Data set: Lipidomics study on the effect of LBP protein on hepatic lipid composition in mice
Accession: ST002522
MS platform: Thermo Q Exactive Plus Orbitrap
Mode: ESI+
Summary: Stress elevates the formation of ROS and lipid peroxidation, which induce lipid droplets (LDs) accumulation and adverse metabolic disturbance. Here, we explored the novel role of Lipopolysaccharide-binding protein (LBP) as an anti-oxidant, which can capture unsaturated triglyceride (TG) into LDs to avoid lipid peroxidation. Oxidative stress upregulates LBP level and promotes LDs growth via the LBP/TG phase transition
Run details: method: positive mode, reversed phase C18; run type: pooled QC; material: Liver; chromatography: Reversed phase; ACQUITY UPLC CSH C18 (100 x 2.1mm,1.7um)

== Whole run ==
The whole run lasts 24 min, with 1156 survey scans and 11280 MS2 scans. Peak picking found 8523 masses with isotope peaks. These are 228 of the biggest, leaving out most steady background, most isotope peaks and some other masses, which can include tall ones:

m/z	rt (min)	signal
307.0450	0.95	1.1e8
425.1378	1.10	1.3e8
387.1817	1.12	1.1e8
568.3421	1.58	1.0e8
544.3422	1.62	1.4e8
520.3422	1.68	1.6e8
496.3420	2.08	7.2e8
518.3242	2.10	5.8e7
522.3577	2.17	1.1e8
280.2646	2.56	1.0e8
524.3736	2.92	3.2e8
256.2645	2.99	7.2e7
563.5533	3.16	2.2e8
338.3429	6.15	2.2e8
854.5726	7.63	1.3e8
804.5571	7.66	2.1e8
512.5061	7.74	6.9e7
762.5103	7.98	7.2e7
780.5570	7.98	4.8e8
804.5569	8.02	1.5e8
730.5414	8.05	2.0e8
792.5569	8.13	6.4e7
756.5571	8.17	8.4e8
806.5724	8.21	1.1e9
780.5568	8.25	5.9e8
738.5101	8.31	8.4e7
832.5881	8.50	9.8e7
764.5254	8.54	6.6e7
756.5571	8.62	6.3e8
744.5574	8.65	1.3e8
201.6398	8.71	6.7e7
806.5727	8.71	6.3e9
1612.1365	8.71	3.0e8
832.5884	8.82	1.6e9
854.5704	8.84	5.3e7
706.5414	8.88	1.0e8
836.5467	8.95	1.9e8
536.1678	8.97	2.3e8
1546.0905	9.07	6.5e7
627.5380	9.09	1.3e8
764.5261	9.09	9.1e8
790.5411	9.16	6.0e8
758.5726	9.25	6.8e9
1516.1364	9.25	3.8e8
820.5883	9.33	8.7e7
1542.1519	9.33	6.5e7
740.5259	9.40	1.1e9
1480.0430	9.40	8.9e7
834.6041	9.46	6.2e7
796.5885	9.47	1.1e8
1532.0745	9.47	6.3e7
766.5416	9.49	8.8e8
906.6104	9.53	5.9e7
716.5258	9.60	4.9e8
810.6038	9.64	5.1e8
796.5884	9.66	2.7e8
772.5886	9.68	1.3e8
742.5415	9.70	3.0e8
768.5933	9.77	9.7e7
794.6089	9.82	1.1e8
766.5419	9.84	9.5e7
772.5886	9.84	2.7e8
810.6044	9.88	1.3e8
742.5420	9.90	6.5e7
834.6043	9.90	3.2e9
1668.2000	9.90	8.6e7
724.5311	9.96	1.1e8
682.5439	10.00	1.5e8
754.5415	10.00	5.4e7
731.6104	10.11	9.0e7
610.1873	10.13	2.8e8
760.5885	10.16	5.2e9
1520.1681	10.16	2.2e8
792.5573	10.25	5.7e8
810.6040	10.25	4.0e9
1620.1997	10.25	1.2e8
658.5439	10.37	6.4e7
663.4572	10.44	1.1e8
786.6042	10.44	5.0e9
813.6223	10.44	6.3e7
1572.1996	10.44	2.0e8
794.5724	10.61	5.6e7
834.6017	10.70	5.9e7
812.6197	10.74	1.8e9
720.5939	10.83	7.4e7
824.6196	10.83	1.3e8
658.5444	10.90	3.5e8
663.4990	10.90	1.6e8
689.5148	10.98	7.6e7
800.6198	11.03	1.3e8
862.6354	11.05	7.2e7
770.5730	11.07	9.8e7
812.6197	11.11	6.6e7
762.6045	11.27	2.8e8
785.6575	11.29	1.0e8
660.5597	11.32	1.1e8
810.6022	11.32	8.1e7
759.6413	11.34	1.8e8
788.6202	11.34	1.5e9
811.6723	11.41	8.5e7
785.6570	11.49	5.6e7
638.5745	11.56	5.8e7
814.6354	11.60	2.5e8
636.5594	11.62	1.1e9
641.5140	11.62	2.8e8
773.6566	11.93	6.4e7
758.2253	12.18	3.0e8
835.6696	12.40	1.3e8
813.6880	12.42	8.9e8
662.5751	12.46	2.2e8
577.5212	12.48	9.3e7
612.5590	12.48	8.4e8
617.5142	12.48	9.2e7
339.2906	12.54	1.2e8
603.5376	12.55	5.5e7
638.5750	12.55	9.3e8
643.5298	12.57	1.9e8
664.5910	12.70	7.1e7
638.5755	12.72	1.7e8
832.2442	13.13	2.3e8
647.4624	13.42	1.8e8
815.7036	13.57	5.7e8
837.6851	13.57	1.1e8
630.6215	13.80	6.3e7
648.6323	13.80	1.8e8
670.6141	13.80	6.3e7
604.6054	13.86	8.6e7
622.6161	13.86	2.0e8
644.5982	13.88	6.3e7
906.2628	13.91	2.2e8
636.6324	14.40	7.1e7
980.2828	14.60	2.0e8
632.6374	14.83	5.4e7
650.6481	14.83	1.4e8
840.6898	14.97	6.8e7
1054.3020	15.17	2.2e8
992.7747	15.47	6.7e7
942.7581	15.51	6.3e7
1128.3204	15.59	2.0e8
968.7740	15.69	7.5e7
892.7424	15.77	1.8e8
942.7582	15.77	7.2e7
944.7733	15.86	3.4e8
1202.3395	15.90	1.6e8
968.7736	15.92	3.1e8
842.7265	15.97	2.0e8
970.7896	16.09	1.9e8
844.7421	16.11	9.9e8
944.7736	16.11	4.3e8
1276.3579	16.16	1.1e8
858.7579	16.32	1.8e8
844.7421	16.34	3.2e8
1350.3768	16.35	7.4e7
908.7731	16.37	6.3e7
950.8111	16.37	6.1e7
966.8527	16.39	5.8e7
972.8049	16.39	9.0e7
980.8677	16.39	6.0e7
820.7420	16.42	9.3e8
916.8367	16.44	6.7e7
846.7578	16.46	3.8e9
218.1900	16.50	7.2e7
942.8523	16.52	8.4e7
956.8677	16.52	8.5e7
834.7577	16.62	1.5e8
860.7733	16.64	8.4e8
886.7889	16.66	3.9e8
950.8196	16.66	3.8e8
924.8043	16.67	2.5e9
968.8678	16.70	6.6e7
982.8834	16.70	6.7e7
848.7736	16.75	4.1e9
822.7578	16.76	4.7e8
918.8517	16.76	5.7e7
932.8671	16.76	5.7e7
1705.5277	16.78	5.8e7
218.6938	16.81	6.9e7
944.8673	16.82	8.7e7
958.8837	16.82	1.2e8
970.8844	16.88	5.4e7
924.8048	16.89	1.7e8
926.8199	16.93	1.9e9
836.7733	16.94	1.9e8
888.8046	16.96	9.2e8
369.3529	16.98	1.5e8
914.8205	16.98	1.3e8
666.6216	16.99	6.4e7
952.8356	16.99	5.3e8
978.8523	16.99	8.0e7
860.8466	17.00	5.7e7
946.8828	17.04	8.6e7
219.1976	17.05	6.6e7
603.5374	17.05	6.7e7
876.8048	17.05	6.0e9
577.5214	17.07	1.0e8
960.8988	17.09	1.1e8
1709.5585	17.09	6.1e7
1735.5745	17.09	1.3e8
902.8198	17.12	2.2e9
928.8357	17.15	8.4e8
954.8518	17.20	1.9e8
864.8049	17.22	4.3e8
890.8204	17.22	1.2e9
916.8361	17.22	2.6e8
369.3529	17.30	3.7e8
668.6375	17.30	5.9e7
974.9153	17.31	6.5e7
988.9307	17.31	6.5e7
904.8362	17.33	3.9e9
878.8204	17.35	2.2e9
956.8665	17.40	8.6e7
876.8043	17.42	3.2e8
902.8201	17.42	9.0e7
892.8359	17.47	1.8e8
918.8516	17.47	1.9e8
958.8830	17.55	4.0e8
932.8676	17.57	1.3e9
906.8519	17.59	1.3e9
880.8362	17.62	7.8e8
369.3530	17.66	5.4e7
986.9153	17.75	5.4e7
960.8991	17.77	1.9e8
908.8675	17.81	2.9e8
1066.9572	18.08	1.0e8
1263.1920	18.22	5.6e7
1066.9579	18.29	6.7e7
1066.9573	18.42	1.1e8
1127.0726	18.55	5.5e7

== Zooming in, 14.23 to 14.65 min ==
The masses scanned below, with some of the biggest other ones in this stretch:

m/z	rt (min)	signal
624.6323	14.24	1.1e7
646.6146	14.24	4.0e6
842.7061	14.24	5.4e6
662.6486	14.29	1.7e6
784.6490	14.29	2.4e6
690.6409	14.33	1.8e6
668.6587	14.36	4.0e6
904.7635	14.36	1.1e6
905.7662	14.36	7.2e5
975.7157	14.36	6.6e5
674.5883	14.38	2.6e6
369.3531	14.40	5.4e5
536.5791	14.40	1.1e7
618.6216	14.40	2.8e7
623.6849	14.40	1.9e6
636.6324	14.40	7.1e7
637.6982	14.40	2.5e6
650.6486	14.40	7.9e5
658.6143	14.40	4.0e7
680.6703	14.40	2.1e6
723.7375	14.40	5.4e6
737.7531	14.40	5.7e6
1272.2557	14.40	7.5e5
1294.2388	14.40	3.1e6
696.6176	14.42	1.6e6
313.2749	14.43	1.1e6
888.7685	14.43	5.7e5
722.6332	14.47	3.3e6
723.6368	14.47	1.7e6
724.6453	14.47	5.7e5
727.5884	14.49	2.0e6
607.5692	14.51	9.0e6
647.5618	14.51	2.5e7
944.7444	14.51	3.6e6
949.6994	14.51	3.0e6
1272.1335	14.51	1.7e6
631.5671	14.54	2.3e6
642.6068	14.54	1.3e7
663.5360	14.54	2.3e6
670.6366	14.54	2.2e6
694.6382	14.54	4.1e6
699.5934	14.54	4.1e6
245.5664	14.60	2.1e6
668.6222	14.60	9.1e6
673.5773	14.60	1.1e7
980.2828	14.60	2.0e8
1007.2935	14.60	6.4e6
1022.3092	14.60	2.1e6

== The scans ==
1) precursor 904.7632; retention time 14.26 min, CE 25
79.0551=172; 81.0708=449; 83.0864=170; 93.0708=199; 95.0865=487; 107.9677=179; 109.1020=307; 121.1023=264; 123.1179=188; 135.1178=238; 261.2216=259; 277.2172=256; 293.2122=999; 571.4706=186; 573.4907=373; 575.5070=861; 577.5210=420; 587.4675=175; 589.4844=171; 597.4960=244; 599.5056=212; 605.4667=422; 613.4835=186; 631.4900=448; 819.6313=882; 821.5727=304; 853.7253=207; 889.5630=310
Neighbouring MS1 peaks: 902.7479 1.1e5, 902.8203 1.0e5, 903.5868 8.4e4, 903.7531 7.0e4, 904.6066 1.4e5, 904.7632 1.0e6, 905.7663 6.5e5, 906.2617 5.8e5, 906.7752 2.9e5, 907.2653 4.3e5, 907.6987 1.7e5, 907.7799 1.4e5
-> The ion is C55H102NO8+.

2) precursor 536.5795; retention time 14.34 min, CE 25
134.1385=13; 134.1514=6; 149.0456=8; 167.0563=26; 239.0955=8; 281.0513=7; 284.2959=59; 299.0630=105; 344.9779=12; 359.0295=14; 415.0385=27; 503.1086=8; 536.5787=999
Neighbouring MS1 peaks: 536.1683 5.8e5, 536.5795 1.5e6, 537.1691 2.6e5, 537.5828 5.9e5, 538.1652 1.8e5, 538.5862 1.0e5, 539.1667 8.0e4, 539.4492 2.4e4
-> Reads as siloxane background ion.

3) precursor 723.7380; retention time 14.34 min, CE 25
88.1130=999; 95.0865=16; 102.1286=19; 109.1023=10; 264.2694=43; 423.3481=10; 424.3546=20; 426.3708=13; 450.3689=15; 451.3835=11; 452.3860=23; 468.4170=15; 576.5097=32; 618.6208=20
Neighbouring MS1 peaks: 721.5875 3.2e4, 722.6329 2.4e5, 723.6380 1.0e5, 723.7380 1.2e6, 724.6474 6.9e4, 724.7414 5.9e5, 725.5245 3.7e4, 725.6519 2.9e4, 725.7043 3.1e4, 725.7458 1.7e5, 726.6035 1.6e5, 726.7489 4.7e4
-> Small ions: 88.1130 C5H14N+. Ranked ion formulas (unconfirmed): C46H95N2O3+ 0.60. Top candidate: [M+H]+ of C46H94N2O3.

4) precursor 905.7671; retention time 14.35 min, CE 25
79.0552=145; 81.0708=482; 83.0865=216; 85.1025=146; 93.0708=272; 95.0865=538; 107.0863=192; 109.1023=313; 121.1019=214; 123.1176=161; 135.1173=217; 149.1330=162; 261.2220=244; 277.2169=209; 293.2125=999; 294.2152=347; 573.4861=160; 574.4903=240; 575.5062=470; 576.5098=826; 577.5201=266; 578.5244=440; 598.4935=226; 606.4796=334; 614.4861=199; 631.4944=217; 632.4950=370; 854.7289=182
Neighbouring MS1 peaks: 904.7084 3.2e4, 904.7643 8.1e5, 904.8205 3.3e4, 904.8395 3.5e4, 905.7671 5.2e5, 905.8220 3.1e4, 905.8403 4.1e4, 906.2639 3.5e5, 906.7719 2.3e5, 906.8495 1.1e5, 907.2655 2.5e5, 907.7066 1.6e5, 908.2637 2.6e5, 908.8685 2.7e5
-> Best ion formula, uncertain: C55H102NO8+. Class: Glycerolipids. The selected precursor is its M+1 isotope peak.

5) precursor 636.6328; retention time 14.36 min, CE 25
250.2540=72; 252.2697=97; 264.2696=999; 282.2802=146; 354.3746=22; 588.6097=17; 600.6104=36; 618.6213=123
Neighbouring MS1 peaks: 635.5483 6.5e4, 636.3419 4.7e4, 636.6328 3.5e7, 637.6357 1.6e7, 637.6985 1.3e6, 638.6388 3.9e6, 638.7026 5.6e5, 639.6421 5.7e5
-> Lipid: Cer 18:1;O2/23:0 (C41H81NO3, [M+H]+).
Annotated peaks: m/z 250.2540 C17H32N+; m/z 252.2697 C17H34N+; m/z 618.6213 C41H80NO2+ loss of H2O

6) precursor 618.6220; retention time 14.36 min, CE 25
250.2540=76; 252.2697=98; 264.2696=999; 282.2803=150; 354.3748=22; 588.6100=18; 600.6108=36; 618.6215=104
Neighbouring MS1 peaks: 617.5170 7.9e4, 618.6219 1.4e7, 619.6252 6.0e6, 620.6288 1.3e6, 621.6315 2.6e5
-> Elutes with scan 5, and together they fit one molecule, C41H81NO3, as [M+H]+ there and [M+H-H2O]+ here. The ion is then C41H80NO2+.

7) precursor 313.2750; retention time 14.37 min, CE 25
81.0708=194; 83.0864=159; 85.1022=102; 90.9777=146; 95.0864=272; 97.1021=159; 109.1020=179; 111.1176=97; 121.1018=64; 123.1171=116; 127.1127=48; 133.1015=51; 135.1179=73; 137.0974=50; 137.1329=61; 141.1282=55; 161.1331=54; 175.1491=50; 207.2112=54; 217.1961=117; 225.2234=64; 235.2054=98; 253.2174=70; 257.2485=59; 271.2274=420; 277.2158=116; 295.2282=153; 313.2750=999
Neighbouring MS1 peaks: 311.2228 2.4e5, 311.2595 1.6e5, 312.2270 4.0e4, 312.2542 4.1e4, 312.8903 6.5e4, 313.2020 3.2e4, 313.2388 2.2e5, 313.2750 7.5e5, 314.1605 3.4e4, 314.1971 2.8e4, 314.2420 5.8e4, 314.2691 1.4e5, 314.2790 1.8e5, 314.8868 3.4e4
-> The ion is C19H37O3+.
Annotated peaks: m/z 81.0708 C6H9+; m/z 83.0864 C6H11+; m/z 85.1022 C6H13+; m/z 95.0864 C7H11+; m/z 97.1021 C7H13+; m/z 109.1020 C8H13+; m/z 111.1176 C8H15+; m/z 123.1171 C9H15+; m/z 127.1127 C8H15O+; m/z 133.1015 C10H13+; m/z 135.1179 C10H15+; m/z 137.0974 C9H13O+; m/z 137.1329 C10H17+; m/z 141.1282 C9H17O+; m/z 161.1331 C12H17+; m/z 217.1961 C16H25+; m/z 225.2234 C15H29O+ loss of C4H8O2; m/z 253.2174 C16H29O2+ loss of C3H8O; m/z 313.2750 precursor

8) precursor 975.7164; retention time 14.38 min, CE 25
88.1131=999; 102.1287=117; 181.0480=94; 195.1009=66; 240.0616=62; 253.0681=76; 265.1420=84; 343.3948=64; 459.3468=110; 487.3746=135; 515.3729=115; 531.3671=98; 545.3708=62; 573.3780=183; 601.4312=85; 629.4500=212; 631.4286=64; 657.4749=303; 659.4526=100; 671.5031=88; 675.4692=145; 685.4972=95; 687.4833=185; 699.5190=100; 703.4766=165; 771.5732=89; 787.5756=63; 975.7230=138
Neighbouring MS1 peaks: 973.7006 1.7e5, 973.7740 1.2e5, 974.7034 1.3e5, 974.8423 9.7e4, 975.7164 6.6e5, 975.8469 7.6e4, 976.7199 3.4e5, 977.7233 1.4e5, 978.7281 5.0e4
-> Small ions: 102.1287 C6H16N+, 88.1131 C5H14N+.

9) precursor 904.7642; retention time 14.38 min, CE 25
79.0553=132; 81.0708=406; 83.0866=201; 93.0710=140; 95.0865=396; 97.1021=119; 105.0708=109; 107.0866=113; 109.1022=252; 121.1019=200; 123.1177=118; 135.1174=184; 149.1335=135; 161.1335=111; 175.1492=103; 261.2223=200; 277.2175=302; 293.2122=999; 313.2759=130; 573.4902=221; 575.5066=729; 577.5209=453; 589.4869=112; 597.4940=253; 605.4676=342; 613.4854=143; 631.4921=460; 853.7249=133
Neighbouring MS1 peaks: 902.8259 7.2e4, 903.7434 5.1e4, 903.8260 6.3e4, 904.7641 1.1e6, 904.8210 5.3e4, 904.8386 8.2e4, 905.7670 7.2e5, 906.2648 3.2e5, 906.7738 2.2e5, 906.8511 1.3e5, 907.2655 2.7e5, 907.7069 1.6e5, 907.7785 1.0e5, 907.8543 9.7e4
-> The ion is C55H102NO8+. Class: Glycerolipids.
Annotated peaks: m/z 79.0553 C6H7+; m/z 81.0708 C6H9+; m/z 83.0866 C6H11+; m/z 93.0710 C7H9+; m/z 95.0865 C7H11+; m/z 97.1021 C7H13+; m/z 105.0708 C8H9+; m/z 107.0866 C8H11+; m/z 109.1022 C8H13+; m/z 123.1177 C9H15+; m/z 135.1174 C10H15+; m/z 149.1335 C11H17+; m/z 161.1335 C12H17+; m/z 175.1492 C13H19+; m/z 277.2175 C18H29O2+; m/z 313.2759 C19H37O3+; m/z 573.4902 C37H65O4+; m/z 575.5066 C37H67O4+; m/z 589.4869 C37H65O5+; m/z 605.4676 C36H63NO6+•; m/z 853.7249 C54H95NO6+•

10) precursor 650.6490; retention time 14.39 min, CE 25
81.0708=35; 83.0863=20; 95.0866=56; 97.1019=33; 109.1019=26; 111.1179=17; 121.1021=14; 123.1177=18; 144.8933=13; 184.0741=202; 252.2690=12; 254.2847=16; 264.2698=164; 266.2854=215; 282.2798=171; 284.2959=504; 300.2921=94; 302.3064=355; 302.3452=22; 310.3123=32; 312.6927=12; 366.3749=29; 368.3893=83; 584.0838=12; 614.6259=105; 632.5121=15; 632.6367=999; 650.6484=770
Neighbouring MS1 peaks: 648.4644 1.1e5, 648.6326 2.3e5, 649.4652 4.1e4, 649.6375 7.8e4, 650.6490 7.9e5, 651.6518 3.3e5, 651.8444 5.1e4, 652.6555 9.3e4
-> Tentatively the lipid Cer 42:1;O2 (C42H83NO3, [M+H]+).
Annotated peaks: m/z 95.0866 C7H11+; m/z 264.2698 C18H34N+; m/z 266.2854 C18H36N+; m/z 300.2921 C18H38NO2+; m/z 632.6367 C42H82NO2+ loss of H2O; m/z 650.6484 precursor

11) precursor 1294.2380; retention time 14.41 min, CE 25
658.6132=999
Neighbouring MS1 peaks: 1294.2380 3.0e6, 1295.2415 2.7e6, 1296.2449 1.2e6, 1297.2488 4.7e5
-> Appears at about the same time as scan 5, and the two masses fit one molecule, C41H81NO3, as [M+H]+ there and [2M+Na]+ here. So this ion is probably C82H162N2NaO6+.

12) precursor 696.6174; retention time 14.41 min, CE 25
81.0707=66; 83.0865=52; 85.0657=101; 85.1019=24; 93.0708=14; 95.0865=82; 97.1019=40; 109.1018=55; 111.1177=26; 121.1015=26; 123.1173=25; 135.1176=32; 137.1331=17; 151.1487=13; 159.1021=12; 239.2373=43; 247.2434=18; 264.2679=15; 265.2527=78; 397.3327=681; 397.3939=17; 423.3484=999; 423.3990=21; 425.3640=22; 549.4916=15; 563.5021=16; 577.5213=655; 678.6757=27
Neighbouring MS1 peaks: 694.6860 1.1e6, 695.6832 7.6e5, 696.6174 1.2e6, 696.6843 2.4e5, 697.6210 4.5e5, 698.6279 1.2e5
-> The ion is C42H82NO6+.

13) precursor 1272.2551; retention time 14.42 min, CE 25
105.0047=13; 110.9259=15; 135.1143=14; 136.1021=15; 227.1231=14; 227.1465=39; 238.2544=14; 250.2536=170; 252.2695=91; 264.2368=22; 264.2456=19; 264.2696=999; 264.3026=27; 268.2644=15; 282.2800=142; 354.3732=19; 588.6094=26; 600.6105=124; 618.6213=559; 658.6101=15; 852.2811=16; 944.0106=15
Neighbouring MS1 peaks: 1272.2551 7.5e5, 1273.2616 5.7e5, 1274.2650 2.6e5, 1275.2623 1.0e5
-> Elutes with scan 5, and together they fit one molecule, C41H81NO3, as [M+H]+ there and [2M+H]+ here. That would make the ion C82H163N2O6+.

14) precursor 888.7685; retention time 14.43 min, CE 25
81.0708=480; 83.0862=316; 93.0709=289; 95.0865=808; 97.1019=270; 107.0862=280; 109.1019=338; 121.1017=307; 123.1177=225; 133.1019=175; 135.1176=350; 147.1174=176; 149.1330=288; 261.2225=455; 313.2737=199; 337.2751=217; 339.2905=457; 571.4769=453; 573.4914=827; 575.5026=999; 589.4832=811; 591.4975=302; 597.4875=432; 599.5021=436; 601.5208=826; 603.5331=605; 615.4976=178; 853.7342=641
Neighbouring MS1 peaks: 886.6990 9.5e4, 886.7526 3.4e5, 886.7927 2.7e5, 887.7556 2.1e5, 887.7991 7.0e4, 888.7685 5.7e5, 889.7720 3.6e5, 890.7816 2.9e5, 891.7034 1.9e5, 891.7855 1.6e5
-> The ion is C55H102NO7+. Class: Glycerolipids.
Annotated peaks: m/z 81.0708 C6H9+; m/z 83.0862 C6H11+; m/z 93.0709 C7H9+; m/z 95.0865 C7H11+; m/z 97.1019 C7H13+; m/z 107.0862 C8H11+; m/z 109.1019 C8H13+; m/z 123.1177 C9H15+; m/z 133.1019 C10H13+; m/z 135.1176 C10H15+; m/z 147.1174 C11H15+; m/z 149.1330 C11H17+; m/z 261.2225 C18H29O+; m/z 337.2751 C21H37O3+; m/z 571.4769 C37H63O4+; m/z 573.4914 C37H65O4+; m/z 853.7342 C55H97O6+ loss of H2O + NH3

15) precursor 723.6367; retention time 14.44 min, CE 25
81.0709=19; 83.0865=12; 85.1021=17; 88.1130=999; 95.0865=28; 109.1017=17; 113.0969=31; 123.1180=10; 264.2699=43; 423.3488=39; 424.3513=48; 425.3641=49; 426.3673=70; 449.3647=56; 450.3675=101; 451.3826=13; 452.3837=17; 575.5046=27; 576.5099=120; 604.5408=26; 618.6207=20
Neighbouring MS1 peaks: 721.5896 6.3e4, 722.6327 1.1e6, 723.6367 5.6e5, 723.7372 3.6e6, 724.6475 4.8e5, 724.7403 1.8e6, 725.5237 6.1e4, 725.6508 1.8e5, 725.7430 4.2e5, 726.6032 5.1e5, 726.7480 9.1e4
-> Best ion formula, uncertain: C44H84NO6+. The selected precursor is its M+1 isotope peak. The spectrum may be mixed.

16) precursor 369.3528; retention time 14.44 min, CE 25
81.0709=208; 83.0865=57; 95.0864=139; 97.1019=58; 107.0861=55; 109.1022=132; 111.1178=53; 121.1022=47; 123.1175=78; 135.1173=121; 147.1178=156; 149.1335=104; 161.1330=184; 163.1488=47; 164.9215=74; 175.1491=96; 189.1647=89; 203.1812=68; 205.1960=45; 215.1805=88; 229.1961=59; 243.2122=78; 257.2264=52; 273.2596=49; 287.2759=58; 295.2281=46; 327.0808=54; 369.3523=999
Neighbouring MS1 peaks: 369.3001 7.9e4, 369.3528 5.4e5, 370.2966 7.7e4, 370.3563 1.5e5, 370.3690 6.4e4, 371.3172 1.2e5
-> Small ions: 149.1335 C11H17+, 147.1178 C11H15+, 135.1173 C10H15+, 123.1175 C9H15+, 111.1178 C8H15+, 109.1022 C8H13+, 107.0861 C8H11+, 97.1019 C7H13+, 95.0864 C7H11+, 83.0865 C6H11+, 81.0709 C6H9+.

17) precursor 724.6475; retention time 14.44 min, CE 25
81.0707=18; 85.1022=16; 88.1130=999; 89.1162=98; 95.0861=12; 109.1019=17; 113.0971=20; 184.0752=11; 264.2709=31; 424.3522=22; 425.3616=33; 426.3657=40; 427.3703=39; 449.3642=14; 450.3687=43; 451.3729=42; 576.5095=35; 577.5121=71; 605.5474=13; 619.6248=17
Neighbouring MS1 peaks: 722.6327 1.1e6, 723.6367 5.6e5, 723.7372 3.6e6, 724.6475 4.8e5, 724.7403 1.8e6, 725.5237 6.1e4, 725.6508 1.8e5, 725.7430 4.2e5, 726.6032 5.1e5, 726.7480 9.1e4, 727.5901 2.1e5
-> Best ion formula, uncertain: C44H86NO6+. The spectrum may be mixed.

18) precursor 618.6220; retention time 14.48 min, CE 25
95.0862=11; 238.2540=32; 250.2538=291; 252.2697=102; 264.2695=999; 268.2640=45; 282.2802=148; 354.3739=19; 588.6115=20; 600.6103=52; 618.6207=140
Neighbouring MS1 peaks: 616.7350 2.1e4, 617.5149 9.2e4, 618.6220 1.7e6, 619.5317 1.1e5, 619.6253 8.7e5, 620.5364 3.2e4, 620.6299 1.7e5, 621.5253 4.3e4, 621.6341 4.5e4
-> Elutes with scan 5, and together they fit one molecule, C41H81NO3, as [M+H]+ there and [M+H-H2O]+ here. The ion is then C41H80NO2+.

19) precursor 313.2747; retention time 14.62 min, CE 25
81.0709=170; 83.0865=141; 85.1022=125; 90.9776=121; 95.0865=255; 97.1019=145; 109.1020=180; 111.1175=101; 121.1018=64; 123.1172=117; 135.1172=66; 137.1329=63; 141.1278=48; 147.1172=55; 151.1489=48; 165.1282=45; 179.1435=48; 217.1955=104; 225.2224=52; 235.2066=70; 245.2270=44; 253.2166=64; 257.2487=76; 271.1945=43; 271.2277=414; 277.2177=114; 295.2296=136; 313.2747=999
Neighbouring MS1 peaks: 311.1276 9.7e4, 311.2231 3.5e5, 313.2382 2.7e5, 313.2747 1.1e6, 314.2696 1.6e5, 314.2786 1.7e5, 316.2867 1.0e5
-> The ion is C19H37O3+. May be an in-source fragment.
Annotated peaks: m/z 81.0709 C6H9+; m/z 83.0865 C6H11+; m/z 85.1022 C6H13+; m/z 95.0865 C7H11+; m/z 97.1019 C7H13+; m/z 109.1020 C8H13+; m/z 111.1175 C8H15+; m/z 123.1172 C9H15+; m/z 135.1172 C10H15+; m/z 137.1329 C10H17+; m/z 141.1278 C9H17O+; m/z 147.1172 C11H15+; m/z 151.1489 C11H19+; m/z 165.1282 C11H17O+; m/z 225.2224 C15H29O+ loss of C4H8O2; m/z 235.2066 C16H27O+; m/z 257.2487 C16H33O2+ loss of C3H4O; m/z 313.2747 precursor

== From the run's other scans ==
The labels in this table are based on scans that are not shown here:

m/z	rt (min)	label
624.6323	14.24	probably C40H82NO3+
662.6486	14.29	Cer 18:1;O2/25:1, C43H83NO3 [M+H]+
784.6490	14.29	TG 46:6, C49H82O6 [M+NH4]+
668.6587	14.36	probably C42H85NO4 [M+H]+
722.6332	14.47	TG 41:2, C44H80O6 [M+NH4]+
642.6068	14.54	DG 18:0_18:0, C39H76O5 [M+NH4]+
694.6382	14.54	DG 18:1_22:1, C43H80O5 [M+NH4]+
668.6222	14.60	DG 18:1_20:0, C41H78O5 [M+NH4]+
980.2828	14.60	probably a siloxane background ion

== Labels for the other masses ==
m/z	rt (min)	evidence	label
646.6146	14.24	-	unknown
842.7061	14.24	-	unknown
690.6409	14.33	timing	probably [M+Na]+ of the molecule that gives 668.6587 (C42H85NO4)
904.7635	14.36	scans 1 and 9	probably C55H102NO8+
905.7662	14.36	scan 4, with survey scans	probably an isotope peak of 904.7635
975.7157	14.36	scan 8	unknown
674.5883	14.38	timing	probably [M+K]+ of the molecule that gives 636.6324 (Cer 18:1;O2/23:0)
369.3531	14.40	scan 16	unknown
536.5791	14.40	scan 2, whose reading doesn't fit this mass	unknown
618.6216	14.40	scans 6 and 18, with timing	probably [M+H-H2O]+ of the molecule that gives 636.6324 (Cer 18:1;O2/23:0)
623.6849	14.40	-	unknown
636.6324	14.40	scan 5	Cer 18:1;O2/23:0, C41H81NO3 [M+H]+
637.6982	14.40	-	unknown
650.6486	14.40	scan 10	tentatively Cer 42:1;O2, C42H83NO3 [M+H]+
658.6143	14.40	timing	probably [M+Na]+ of the molecule that gives 636.6324 (Cer 18:1;O2/23:0)
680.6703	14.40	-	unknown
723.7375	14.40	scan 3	unknown
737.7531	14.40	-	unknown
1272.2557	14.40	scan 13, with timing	probably [2M+H]+ of the molecule that gives 636.6324 (Cer 18:1;O2/23:0)
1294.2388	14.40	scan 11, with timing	probably [2M+Na]+ of the molecule that gives 636.6324 (Cer 18:1;O2/23:0)
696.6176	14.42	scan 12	probably C42H82NO6+
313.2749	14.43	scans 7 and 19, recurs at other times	C19H37O3+ (perhaps background, or a peak's tail)
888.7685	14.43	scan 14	C55H102NO7+
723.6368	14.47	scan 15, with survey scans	probably an isotope peak of 722.6332
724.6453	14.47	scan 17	tentatively C44H86NO6+ (the spectrum may be mixed)
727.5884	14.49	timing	probably [M+Na]+ of the molecule that gives 722.6332 (TG 41:2)
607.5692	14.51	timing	probably [M+H-H2O]+ of the molecule that gives 642.6068 (DG 18:0_18:0)
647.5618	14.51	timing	probably [M+Na]+ of the molecule that gives 642.6068 (DG 18:0_18:0)
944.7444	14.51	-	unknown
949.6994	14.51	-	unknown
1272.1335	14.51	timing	probably [2M+Na]+ of the molecule that gives 642.6068 (DG 18:0_18:0)
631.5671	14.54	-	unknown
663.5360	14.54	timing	probably [M+K]+ of the molecule that gives 642.6068 (DG 18:0_18:0)
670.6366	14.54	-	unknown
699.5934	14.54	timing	probably [M+Na]+ of the molecule that gives 694.6382 (DG 18:1_22:1)
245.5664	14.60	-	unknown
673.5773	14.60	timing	probably [M+Na]+ of the molecule that gives 668.6222 (DG 18:1_20:0)
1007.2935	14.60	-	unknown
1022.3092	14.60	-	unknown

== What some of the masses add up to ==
- At 14.36 min, 2 masses probably come from one molecule, C42H85NO4: 668.6587 [M+H]+ and 690.6409 [M+Na]+.
- At 14.40 min, 6 masses probably come from one molecule, Cer 18:1;O2/23:0 (C41H81NO3): 636.6324 [M+H]+, 658.6143 [M+Na]+, 674.5883 [M+K]+, 618.6216 [M+H-H2O]+, 1272.2557 [2M+H]+ and 1294.2388 [2M+Na]+.
- At 14.47 min, 2 masses probably come from one molecule, TG 41:2 (C44H80O6): 722.6332 [M+NH4]+ and 727.5884 [M+Na]+.
- At 14.54 min, 5 masses probably come from one molecule, DG 18:0_18:0 (C39H76O5): 642.6068 [M+NH4]+, 647.5618 [M+Na]+, 663.5360 [M+K]+, 607.5692 [M+H-H2O]+ and 1272.1335 [2M+Na]+.
- At 14.54 min, 2 masses probably come from one molecule, DG 18:1_22:1 (C43H80O5): 694.6382 [M+NH4]+ and 699.5934 [M+Na]+.
- At 14.60 min, 2 masses probably come from one molecule, DG 18:1_20:0 (C41H78O5): 668.6222 [M+NH4]+ and 673.5773 [M+Na]+.